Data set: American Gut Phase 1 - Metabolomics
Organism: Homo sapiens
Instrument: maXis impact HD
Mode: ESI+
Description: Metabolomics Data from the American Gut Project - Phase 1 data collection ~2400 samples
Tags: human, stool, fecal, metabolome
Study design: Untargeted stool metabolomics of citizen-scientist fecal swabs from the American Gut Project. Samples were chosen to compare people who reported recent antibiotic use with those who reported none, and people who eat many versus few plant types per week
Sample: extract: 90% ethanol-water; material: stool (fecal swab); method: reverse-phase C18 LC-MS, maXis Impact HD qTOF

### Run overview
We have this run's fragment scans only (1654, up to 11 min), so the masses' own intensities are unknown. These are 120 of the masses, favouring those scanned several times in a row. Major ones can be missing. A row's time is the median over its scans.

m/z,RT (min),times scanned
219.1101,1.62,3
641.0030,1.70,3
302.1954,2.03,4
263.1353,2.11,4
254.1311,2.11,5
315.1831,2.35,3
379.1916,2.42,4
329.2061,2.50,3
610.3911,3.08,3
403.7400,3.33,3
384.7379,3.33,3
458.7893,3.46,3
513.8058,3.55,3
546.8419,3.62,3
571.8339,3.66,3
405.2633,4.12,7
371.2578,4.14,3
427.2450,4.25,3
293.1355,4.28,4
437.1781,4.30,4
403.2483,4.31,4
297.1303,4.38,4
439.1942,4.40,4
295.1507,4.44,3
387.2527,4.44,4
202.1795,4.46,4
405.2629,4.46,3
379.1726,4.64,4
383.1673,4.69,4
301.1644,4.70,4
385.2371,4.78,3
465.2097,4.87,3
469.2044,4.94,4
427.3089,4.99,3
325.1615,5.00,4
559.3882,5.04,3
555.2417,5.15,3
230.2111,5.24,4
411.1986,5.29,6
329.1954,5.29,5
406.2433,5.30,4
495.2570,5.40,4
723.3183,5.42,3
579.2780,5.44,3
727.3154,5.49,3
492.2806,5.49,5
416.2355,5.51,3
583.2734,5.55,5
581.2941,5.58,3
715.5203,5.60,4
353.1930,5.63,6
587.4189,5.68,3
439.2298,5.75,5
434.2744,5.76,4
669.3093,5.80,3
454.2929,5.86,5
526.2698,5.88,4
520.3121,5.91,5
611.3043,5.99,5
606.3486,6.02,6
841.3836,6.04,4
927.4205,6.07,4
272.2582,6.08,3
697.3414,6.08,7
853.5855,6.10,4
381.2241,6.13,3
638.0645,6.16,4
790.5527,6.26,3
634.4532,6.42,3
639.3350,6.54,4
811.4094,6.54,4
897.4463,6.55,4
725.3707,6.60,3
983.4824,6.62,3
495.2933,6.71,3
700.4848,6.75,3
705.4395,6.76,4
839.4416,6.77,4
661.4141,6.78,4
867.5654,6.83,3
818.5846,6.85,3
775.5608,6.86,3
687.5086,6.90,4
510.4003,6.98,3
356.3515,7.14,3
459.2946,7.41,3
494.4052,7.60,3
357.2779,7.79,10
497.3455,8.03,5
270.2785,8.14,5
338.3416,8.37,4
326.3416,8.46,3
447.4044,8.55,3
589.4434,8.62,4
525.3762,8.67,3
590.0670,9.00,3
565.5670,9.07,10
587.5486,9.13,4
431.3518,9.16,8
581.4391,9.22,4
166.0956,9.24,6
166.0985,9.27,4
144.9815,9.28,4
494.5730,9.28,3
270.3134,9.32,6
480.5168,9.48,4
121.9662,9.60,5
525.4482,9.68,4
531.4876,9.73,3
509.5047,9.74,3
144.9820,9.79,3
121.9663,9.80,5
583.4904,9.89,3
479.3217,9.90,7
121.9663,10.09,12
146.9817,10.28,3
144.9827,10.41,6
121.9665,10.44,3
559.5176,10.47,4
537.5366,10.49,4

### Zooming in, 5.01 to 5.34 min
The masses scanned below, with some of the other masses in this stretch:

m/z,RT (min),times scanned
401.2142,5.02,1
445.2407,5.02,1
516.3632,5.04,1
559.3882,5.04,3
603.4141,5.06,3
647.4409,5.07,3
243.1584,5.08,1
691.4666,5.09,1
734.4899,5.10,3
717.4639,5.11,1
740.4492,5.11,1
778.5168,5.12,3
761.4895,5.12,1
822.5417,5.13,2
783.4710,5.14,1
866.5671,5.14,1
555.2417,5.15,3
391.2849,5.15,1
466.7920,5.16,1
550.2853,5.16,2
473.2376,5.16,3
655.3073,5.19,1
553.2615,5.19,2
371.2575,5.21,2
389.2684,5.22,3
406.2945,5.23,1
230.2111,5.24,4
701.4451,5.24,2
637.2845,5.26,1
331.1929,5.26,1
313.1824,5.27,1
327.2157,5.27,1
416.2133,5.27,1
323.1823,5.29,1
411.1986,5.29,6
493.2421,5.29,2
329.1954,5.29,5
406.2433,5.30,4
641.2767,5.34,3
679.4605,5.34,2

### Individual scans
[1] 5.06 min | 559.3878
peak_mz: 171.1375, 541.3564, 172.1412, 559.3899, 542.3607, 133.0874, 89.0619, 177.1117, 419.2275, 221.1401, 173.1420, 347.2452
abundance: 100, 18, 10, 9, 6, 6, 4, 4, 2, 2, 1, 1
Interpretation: Formula candidates: C36H51N2O3+, score 0.41.

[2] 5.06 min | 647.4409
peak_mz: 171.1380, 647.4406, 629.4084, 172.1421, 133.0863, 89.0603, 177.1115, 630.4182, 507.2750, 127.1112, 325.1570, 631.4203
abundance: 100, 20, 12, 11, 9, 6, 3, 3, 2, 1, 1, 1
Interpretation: By mass alone: 171.1380 C10H19O2+, 89.0603 C4H9O2+.

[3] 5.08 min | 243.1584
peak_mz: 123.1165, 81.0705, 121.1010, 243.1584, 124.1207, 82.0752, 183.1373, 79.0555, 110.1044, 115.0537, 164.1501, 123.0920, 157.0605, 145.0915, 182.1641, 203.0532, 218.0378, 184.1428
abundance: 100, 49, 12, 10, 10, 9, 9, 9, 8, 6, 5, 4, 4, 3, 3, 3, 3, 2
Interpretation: Ion C13H23O4+, likely [M+H]+ of C13H22O4; structure open. A better scan would help confirm this. Confidence 0.88.
Peak formulas, by exact mass: 81.0705 C6H9+ | 115.0537 C9H7+ | 121.1010 C9H13+ | 123.1165 C9H15+ | 183.1373 C11H19O2+ (C2H4O2 lost) | 243.1584 C13H23O4+ precursor

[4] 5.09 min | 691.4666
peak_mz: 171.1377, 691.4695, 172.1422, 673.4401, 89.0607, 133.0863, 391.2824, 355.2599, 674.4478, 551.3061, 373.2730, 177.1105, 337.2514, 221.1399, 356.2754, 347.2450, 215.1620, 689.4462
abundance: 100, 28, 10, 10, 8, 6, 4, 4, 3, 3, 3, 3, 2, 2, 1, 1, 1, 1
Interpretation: Ion formula probably C32H68NO14+. The selected precursor is its M+1 isotope peak. Confidence 0.63.

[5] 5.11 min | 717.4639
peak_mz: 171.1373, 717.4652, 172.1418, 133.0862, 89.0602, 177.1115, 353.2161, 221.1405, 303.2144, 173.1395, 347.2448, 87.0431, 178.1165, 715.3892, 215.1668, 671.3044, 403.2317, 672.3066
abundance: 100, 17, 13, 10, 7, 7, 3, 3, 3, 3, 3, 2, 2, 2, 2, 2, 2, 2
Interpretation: [M+H]+ of C34H68O15, probably CCCCCCCC(=O)OCCOCCOCCOCCOCCOCCOCCOCCOCCOCCOCCOCCOCCO. Confidence 0.73.
Peak formulas, by exact mass: 89.0602 C4H9O2+ from *CCOCCO | 171.1373 C10H19O2+ from *CCOC(=O)CCCCCCC | 177.1115 C8H17O4+ from *CCOCCOCCOCCO | 717.4652 C34H69O15+ precursor
Ranked candidates for C34H68O15 [M+H]+: CCCCCCCC(=O)OCCOCCOCCOCCOCCOCCOCCOCCOCCOCCOCCOCCOCCO 73% | other 27%

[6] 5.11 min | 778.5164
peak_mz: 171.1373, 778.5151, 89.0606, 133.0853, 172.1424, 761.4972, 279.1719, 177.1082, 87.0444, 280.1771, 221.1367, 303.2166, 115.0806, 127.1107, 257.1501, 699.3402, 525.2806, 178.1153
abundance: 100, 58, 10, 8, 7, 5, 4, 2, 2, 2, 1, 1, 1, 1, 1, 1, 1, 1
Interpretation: Ion formula probably C36H76NO16+. This ion alone may not settle the call. Confidence 0.90.
Peak formulas, by exact mass: 171.1373 C10H19O2+ | 778.5151 C36H76NO16+ precursor

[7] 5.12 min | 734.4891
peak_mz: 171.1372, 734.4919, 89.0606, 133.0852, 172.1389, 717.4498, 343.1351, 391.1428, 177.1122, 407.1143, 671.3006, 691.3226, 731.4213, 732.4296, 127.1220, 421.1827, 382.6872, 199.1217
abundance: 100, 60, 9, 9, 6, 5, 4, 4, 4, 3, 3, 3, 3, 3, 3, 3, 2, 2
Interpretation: Appears at about the same time as scan 5, and together they fit one molecule, C34H68O15, as [M+H]+ there and [M+NH4]+ here. Tentatively CCCCCCCC(=O)OCCOCCOCCOCCOCCOCCOCCOCCOCCOCCOCCOCCOCCO (C34H68O15, [M+NH4]+). Confidence 0.69. Likely class: Fatty Acyls. A better scan would help confirm this.
Peak formulas, by exact mass: 171.1372 C10H19O2+ | 734.4919 C34H72NO15+ precursor
Ranked candidates for C34H68O15 [M+NH4]+: CCCCCCCC(=O)OCCOCCOCCOCCOCCOCCOCCOCCOCCOCCOCCOCCOCCO 69% | CCCCC(CC)C(=O)OCCOCCOCCOCCOCCOCCOCCOCCOCCOCCOCCOCCOCCO 3% | other 28%

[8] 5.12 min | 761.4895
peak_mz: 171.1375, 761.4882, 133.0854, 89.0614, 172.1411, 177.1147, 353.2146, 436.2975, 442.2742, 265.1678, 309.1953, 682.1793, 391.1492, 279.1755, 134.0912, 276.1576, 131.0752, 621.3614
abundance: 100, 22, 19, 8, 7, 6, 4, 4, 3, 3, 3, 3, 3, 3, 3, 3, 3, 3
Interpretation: Tentatively CCCCCCCC(=O)OCCOCCOCCOCCOCCOCCOCCOCCOCCOCCOCCOCCOCCOCCO (C36H72O16, [M+H]+). Confidence 0.65. Likely class: Fatty Acyls.
Peak formulas, by exact mass: 171.1375 C10H19O2+ | 761.4882 C36H73O16+ precursor
Ranked candidates for C36H72O16 [M+H]+: CCCCCCCC(=O)OCCOCCOCCOCCOCCOCCOCCOCCOCCOCCOCCOCCOCCOCCO 65% | CCCCC(CC)C(=O)OCCOCCOCCOCCOCCOCCOCCOCCOCCOCCOCCOCCOCCOCCO 6% | other 29%

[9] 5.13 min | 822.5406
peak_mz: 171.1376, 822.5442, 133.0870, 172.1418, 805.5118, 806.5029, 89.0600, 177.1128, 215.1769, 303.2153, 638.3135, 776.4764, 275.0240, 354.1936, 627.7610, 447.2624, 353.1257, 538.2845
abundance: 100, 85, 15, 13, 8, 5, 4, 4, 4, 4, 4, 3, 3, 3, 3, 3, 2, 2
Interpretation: Tentatively CCCCCCCC(=O)OCCOCCOCCOCCOCCOCCOCCOCCOCCOCCOCCOCCOCCOCCOCCO (C38H76O17, [M+NH4]+). Confidence 0.70. Likely class: Fatty Acyls.
Peak formulas, by exact mass: 89.0600 C4H9O2+ | 171.1376 C10H19O2+ | 177.1128 C8H17O4+ | 303.2153 C16H31O5+ | 805.5118 C38H77O17+ (NH3 lost) | 822.5442 C38H80NO17+ precursor
Ranked candidates for C38H76O17 [M+NH4]+: CCCCCCCC(=O)OCCOCCOCCOCCOCCOCCOCCOCCOCCOCCOCCOCCOCCOCCOCCO 70% | CCCCC(CC)C(=O)OCCOCCOCCOCCOCCOCCOCCOCCOCCOCCOCCOCCOCCOCCOCCO 4% | other 26%

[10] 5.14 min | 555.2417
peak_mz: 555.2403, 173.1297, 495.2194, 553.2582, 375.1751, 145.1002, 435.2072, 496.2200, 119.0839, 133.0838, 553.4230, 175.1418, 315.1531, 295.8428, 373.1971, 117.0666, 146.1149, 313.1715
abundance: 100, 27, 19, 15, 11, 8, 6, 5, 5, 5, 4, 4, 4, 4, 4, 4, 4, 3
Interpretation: Ion formula probably C25H40NaO12+. Confidence 0.83.
Peak formulas, by exact mass: 145.1002 C11H13+ | 373.1971 C20H30NaO5+ | 375.1751 C19H28NaO6+ | 495.2194 C23H36NaO10+ (C2H4O2 lost) | 555.2403 C25H40NaO12+ precursor

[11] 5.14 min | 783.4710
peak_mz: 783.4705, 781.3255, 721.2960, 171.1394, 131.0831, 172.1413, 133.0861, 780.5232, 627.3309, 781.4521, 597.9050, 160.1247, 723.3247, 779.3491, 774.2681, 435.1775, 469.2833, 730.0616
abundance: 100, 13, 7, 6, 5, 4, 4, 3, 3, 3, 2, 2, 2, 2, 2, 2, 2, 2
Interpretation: Appears at about the same time as scan 8, and together they fit one molecule, C36H72O16, as [M+H]+ there and [M+Na]+ here. That would make the ion C36H72NaO16+.

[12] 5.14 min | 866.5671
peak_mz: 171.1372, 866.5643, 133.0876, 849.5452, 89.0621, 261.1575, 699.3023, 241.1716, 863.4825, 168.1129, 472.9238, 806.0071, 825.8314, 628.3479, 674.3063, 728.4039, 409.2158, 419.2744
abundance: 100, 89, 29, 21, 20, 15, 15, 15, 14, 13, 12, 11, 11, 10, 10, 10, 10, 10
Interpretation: Ion formula probably C40H84NO18+. Confidence 0.88. Likely class: Fatty Acyls. A better scan would help confirm this.
Peak formulas, by exact mass: 171.1372 C10H19O2+ | 409.2158 C29H29O2+ | 419.2744 C32H35+ | 849.5452 C40H81O18+ (NH3 lost) | 866.5643 C40H84NO18+ precursor

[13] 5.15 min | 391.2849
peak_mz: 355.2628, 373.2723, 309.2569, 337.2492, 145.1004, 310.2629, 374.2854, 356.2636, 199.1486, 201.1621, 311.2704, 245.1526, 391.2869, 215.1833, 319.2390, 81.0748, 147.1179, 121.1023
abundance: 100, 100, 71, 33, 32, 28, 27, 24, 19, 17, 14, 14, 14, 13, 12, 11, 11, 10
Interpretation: Tentatively 12-Ketolithocholic acid, CC(CCC(=O)O)C1CCC2C3CCC4CC(O)CCC4(C)C3CC(=O)C12C (C24H38O4, [M+H]+). Confidence 0.57. Likely class: Steroids and steroid derivatives.
Peak formulas, by exact mass: 145.1004 C11H13+ | 199.1486 C15H19+ | 201.1621 C15H21+ | 245.1526 C16H21O2+ | 309.2569 C23H33+ | 355.2628 C24H35O2+ (2 H2O lost) | 373.2723 C24H37O3+ (H2O lost) | 391.2869 C24H39O4+ precursor
Ranked candidates for C24H38O4 [M+H]+: 12-Ketolithocholic acid, CC(CCC(=O)O)C1CCC2C3CCC4CC(O)CCC4(C)C3CC(=O)C12C 57% | CC(CCC(=O)O)C1CCC2C3CCC4CCCCC4(C)C3C(=O)C(O)C12C 7% | 3beta-Hydroxy-11-oxo-5beta-cholan-24-oic Acid, CC(CCC(=O)O)C1CCC2C3CCC4CC(O)CCC4(C)C3C(=O)CC12C 4% | 3a,7k-chenodeoxy-cholic-acid, CC(CCC(=O)O)C1CCC2C3C(=O)CC4CC(O)CCC4(C)C3CCC12C 4% | 7beta-Hydroxy-12-oxo-5beta-cholan-24-oic Acid, CC(CCC(=O)O)C1CCC2C3C(O)CC4CCCCC4(C)C3CC(=O)C12C 4% | other 24%

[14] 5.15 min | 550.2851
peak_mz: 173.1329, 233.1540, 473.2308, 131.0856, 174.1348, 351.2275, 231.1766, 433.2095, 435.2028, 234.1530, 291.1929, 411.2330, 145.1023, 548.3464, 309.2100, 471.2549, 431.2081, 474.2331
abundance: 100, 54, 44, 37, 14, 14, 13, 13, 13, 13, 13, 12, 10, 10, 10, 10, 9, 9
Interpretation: Ion formula probably C25H44NO12+. A better scan would help confirm this. Confidence 0.88.
Peak formulas, by exact mass: 131.0856 C10H11+ | 173.1329 C13H17+ | 233.1540 C15H21O2+ | 431.2081 C24H31O7+ | 433.2095 C23H31NO7+• | 435.2028 C23H31O8+

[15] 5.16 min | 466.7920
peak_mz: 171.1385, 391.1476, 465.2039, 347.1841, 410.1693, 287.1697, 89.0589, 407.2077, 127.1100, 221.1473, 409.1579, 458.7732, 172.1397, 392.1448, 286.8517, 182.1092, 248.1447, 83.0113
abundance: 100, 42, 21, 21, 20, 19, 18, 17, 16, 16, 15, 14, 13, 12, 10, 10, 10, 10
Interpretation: By mass alone: 171.1385 C10H19O2+, 89.0589 C4H9O2+.

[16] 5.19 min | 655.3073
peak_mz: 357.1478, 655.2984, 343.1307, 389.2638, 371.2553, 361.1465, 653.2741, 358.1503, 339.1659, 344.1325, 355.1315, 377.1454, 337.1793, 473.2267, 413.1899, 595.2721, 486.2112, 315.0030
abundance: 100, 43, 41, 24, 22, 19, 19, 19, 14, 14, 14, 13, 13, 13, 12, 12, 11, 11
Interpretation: Unknown.

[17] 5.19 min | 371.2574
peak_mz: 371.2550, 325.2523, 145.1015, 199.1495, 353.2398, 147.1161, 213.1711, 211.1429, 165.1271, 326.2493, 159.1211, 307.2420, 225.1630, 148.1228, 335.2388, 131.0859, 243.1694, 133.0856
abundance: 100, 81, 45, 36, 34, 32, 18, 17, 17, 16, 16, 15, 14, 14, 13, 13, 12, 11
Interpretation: Composition C24H35O3+; not identified further.

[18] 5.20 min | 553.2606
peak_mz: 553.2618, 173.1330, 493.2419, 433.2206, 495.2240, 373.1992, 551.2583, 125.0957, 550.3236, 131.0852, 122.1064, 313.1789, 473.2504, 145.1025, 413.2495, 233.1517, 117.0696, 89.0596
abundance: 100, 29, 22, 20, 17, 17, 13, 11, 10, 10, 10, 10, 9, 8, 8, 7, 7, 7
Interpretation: Ion formula probably C26H42NaO11+. Confidence 0.60.
Peak formulas, by exact mass: 89.0596 C4H9O2+ | 117.0696 C9H9+ | 125.0957 C8H13O+ | 131.0852 C10H11+ | 173.1330 C13H17+ | 233.1517 C13H22NaO2+ | 373.1992 C20H30NaO5+ | 413.2495 C20H38NaO7+ | 473.2504 C25H38NaO7+ (CH4O4 lost)

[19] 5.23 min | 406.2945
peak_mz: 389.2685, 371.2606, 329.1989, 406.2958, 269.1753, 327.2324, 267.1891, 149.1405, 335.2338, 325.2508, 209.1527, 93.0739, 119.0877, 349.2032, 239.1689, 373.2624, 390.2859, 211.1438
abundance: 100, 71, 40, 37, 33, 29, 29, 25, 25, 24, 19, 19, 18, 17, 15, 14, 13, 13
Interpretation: Ion C24H40NO4+, likely [M+NH4]+ of C24H36O4; structure open.

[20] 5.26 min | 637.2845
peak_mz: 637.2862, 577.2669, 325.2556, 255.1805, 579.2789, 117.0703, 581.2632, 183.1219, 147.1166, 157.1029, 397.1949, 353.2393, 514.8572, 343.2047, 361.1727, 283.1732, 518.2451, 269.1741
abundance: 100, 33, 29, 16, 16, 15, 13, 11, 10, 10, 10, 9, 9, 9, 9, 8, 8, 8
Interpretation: Ion formula probably C30H46NaO13+. A better scan would help confirm this.

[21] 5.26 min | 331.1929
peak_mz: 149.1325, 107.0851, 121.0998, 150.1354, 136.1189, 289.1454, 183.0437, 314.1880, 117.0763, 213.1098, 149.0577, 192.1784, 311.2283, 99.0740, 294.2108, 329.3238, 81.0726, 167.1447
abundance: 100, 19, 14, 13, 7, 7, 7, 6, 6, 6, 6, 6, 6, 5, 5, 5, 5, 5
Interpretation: Ion formula probably C17H31O4S+. Confidence 0.59.
Peak formulas, by exact mass: 107.0851 C8H11+ | 149.1325 C11H17+ | 289.1454 C14H25O4S+ (C3H6 lost)

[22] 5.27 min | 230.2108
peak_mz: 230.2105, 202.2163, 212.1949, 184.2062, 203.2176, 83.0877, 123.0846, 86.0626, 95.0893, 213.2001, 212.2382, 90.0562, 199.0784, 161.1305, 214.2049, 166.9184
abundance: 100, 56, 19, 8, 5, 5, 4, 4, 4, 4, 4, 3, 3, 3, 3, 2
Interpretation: Ion C13H28NO2+, likely [M+H]+ of C13H27NO2; structure open. A better scan would help confirm this. Confidence 0.86.
Peak formulas, by exact mass: 184.2062 C12H26N+ (CH2O2 lost) | 202.2163 C12H28NO+ (CO lost) | 230.2105 C13H28NO2+ precursor

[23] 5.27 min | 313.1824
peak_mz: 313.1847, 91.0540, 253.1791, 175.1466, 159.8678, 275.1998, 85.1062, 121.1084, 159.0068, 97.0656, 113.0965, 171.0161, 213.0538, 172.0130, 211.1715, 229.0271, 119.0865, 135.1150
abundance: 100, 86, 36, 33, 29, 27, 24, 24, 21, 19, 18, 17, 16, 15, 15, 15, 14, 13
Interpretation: Ion formula probably C17H29O3S+. A better scan would help confirm this.

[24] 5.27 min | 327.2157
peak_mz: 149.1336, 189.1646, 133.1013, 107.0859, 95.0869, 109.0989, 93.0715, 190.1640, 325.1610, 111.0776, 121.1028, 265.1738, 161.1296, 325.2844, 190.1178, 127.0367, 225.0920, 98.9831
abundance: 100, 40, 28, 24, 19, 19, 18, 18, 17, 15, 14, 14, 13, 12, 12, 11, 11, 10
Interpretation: Ion formula probably C18H31O5+.

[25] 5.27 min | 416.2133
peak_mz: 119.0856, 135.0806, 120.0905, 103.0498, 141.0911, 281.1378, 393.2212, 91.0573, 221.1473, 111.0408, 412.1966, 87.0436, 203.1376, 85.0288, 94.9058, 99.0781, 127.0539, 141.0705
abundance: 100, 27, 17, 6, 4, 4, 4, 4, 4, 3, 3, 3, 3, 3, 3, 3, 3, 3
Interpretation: By mass alone: 135.0806 C9H11O+, 119.0856 C9H11+, 103.0498 C3H7N2O2+.

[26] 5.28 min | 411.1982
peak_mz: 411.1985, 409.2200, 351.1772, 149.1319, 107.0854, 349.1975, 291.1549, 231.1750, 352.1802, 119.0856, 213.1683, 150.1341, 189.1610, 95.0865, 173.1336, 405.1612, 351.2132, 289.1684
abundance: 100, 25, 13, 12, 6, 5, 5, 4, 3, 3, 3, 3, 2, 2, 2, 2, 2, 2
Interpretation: Ion C19H32NaO8+, likely [M+Na]+ of C19H32O8; structure open. Confidence 0.93.
Peak formulas, by exact mass: 107.0854 C8H11+ | 119.0856 C9H11+ | 149.1319 C11H17+ | 231.1750 C16H23O+ | 291.1549 C15H24NaO4+ | 349.1975 C18H30NaO5+ (CH2O3 lost) | 351.1772 C17H28NaO6+ (C2H4O2 lost) | 411.1985 C19H32NaO8+ precursor

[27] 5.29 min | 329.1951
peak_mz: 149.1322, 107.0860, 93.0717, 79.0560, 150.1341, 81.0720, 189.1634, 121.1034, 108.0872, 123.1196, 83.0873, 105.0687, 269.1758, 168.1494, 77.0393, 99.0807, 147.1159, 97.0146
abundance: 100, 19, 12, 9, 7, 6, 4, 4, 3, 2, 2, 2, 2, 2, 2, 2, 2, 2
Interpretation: Ion C17H29O6+, likely [M+H]+ of C17H28O6; structure open. A better scan would help confirm this. Confidence 0.86.
Peak formulas, by exact mass: 107.0860 C8H11+ | 149.1322 C11H17+ | 189.1634 C14H21+

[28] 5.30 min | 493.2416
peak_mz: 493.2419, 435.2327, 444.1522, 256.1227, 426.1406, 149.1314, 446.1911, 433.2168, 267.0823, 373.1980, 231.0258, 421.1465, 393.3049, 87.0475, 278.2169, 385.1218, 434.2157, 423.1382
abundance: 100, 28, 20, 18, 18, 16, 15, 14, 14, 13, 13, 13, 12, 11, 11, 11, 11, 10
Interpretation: Ion formula probably C24H38NaO9+. A better scan would help confirm this.

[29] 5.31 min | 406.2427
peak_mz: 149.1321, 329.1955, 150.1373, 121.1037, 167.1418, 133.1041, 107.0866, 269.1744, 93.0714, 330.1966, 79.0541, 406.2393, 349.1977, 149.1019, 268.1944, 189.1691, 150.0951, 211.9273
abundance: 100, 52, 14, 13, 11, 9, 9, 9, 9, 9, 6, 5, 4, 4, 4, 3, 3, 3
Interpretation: Appears at about the same time as scan 26, and the two masses fit one molecule, C19H32O8, as [M+Na]+ there and [M+NH4]+ here. So this ion is probably C19H36NO8+.
Peak formulas, by exact mass: 79.0541 C6H7+ | 149.1321 C11H17+ | 167.1418 C11H19O+ | 269.1744 C15H25O4+ | 329.1955 C17H29O6+ (C2H7NO2 lost) | 406.2393 C19H36NO8+ precursor

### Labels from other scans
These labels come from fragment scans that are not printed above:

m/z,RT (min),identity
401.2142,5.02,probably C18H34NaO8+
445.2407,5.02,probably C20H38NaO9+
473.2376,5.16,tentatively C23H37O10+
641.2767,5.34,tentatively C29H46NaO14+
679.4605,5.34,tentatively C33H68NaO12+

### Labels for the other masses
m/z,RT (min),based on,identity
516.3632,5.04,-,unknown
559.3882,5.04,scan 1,unknown
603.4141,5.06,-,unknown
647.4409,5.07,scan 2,unknown
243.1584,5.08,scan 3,probably C13H22O4 [M+H]+
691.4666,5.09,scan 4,perhaps an isotope peak of C32H68NO14+
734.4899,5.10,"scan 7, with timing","probably [M+NH4]+ of the molecule that gives 717.4639 (C34H68O15), usually a lab contaminant"
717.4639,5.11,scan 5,"likely CCCCCCCC(=O)OCCOCCOCCOCCOCCOCCOCCOCCOCCOCCOCCOCCOCCO, C34H68O15 [M+H]+, usually a lab contaminant"
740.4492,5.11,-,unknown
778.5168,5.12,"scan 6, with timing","probably [M+NH4]+ of the molecule that gives 761.4895 (C36H72O16), usually a lab contaminant"
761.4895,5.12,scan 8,"tentatively CCCCCCCC(=O)OCCOCCOCCOCCOCCOCCOCCOCCOCCOCCOCCOCCOCCOCCO, C36H72O16 [M+H]+, usually a lab contaminant"
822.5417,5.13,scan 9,"tentatively CCCCCCCC(=O)OCCOCCOCCOCCOCCOCCOCCOCCOCCOCCOCCOCCOCCOCCOCCO, C38H76O17 [M+NH4]+, usually a lab contaminant"
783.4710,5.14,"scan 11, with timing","probably [M+Na]+ of the molecule that gives 761.4895 (C36H72O16), usually a lab contaminant"
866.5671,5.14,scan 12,tentatively C40H84NO18+
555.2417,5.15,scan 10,tentatively C25H40NaO12+
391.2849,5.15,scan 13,"tentatively 12-Ketolithocholic acid, C24H38O4 [M+H]+"
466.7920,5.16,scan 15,unknown
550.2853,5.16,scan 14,tentatively C25H44NO12+
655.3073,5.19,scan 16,unknown
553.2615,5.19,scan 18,tentatively C26H42NaO11+
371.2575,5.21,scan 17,probably C24H35O3+
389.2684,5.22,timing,probably [M+H]+ of the molecule that gives 406.2945 (C24H36O4)
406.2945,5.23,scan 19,probably C24H36O4 [M+NH4]+
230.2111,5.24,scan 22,probably C13H27NO2 [M+H]+
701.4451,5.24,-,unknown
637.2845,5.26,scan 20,tentatively C30H46NaO13+
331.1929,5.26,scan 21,tentatively C17H31O4S+
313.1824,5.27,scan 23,tentatively C17H29O3S+
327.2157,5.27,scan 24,tentatively C18H31O5+
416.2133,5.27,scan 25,unknown
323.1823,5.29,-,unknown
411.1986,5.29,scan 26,probably C19H32O8 [M+Na]+
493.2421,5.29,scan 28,tentatively C24H38NaO9+
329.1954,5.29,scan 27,probably C17H28O6 [M+H]+
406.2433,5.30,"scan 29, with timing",probably [M+NH4]+ of the molecule that gives 411.1986 (C19H32O8)

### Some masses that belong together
- At 5.11 min, 2 masses probably come from one molecule, likely CCCCCCCC(=O)OCCOCCOCCOCCOCCOCCOCCOCCOCCOCCOCCOCCOCCO (C34H68O15), usually a lab contaminant: 717.4639 [M+H]+ and 734.4899 [M+NH4]+.
- At 5.12 min, 3 masses probably come from one molecule, tentatively CCCCCCCC(=O)OCCOCCOCCOCCOCCOCCOCCOCCOCCOCCOCCOCCOCCOCCO (C36H72O16), usually a lab contaminant: 761.4895 [M+H]+, 783.4710 [M+Na]+ and 778.5168 [M+NH4]+.
- At 5.23 min, 2 masses probably come from one molecule, C24H36O4: 406.2945 [M+NH4]+ and 389.2684 [M+H]+.
- At 5.29 min, 2 masses probably come from one molecule, C19H32O8: 411.1986 [M+Na]+ and 406.2433 [M+NH4]+.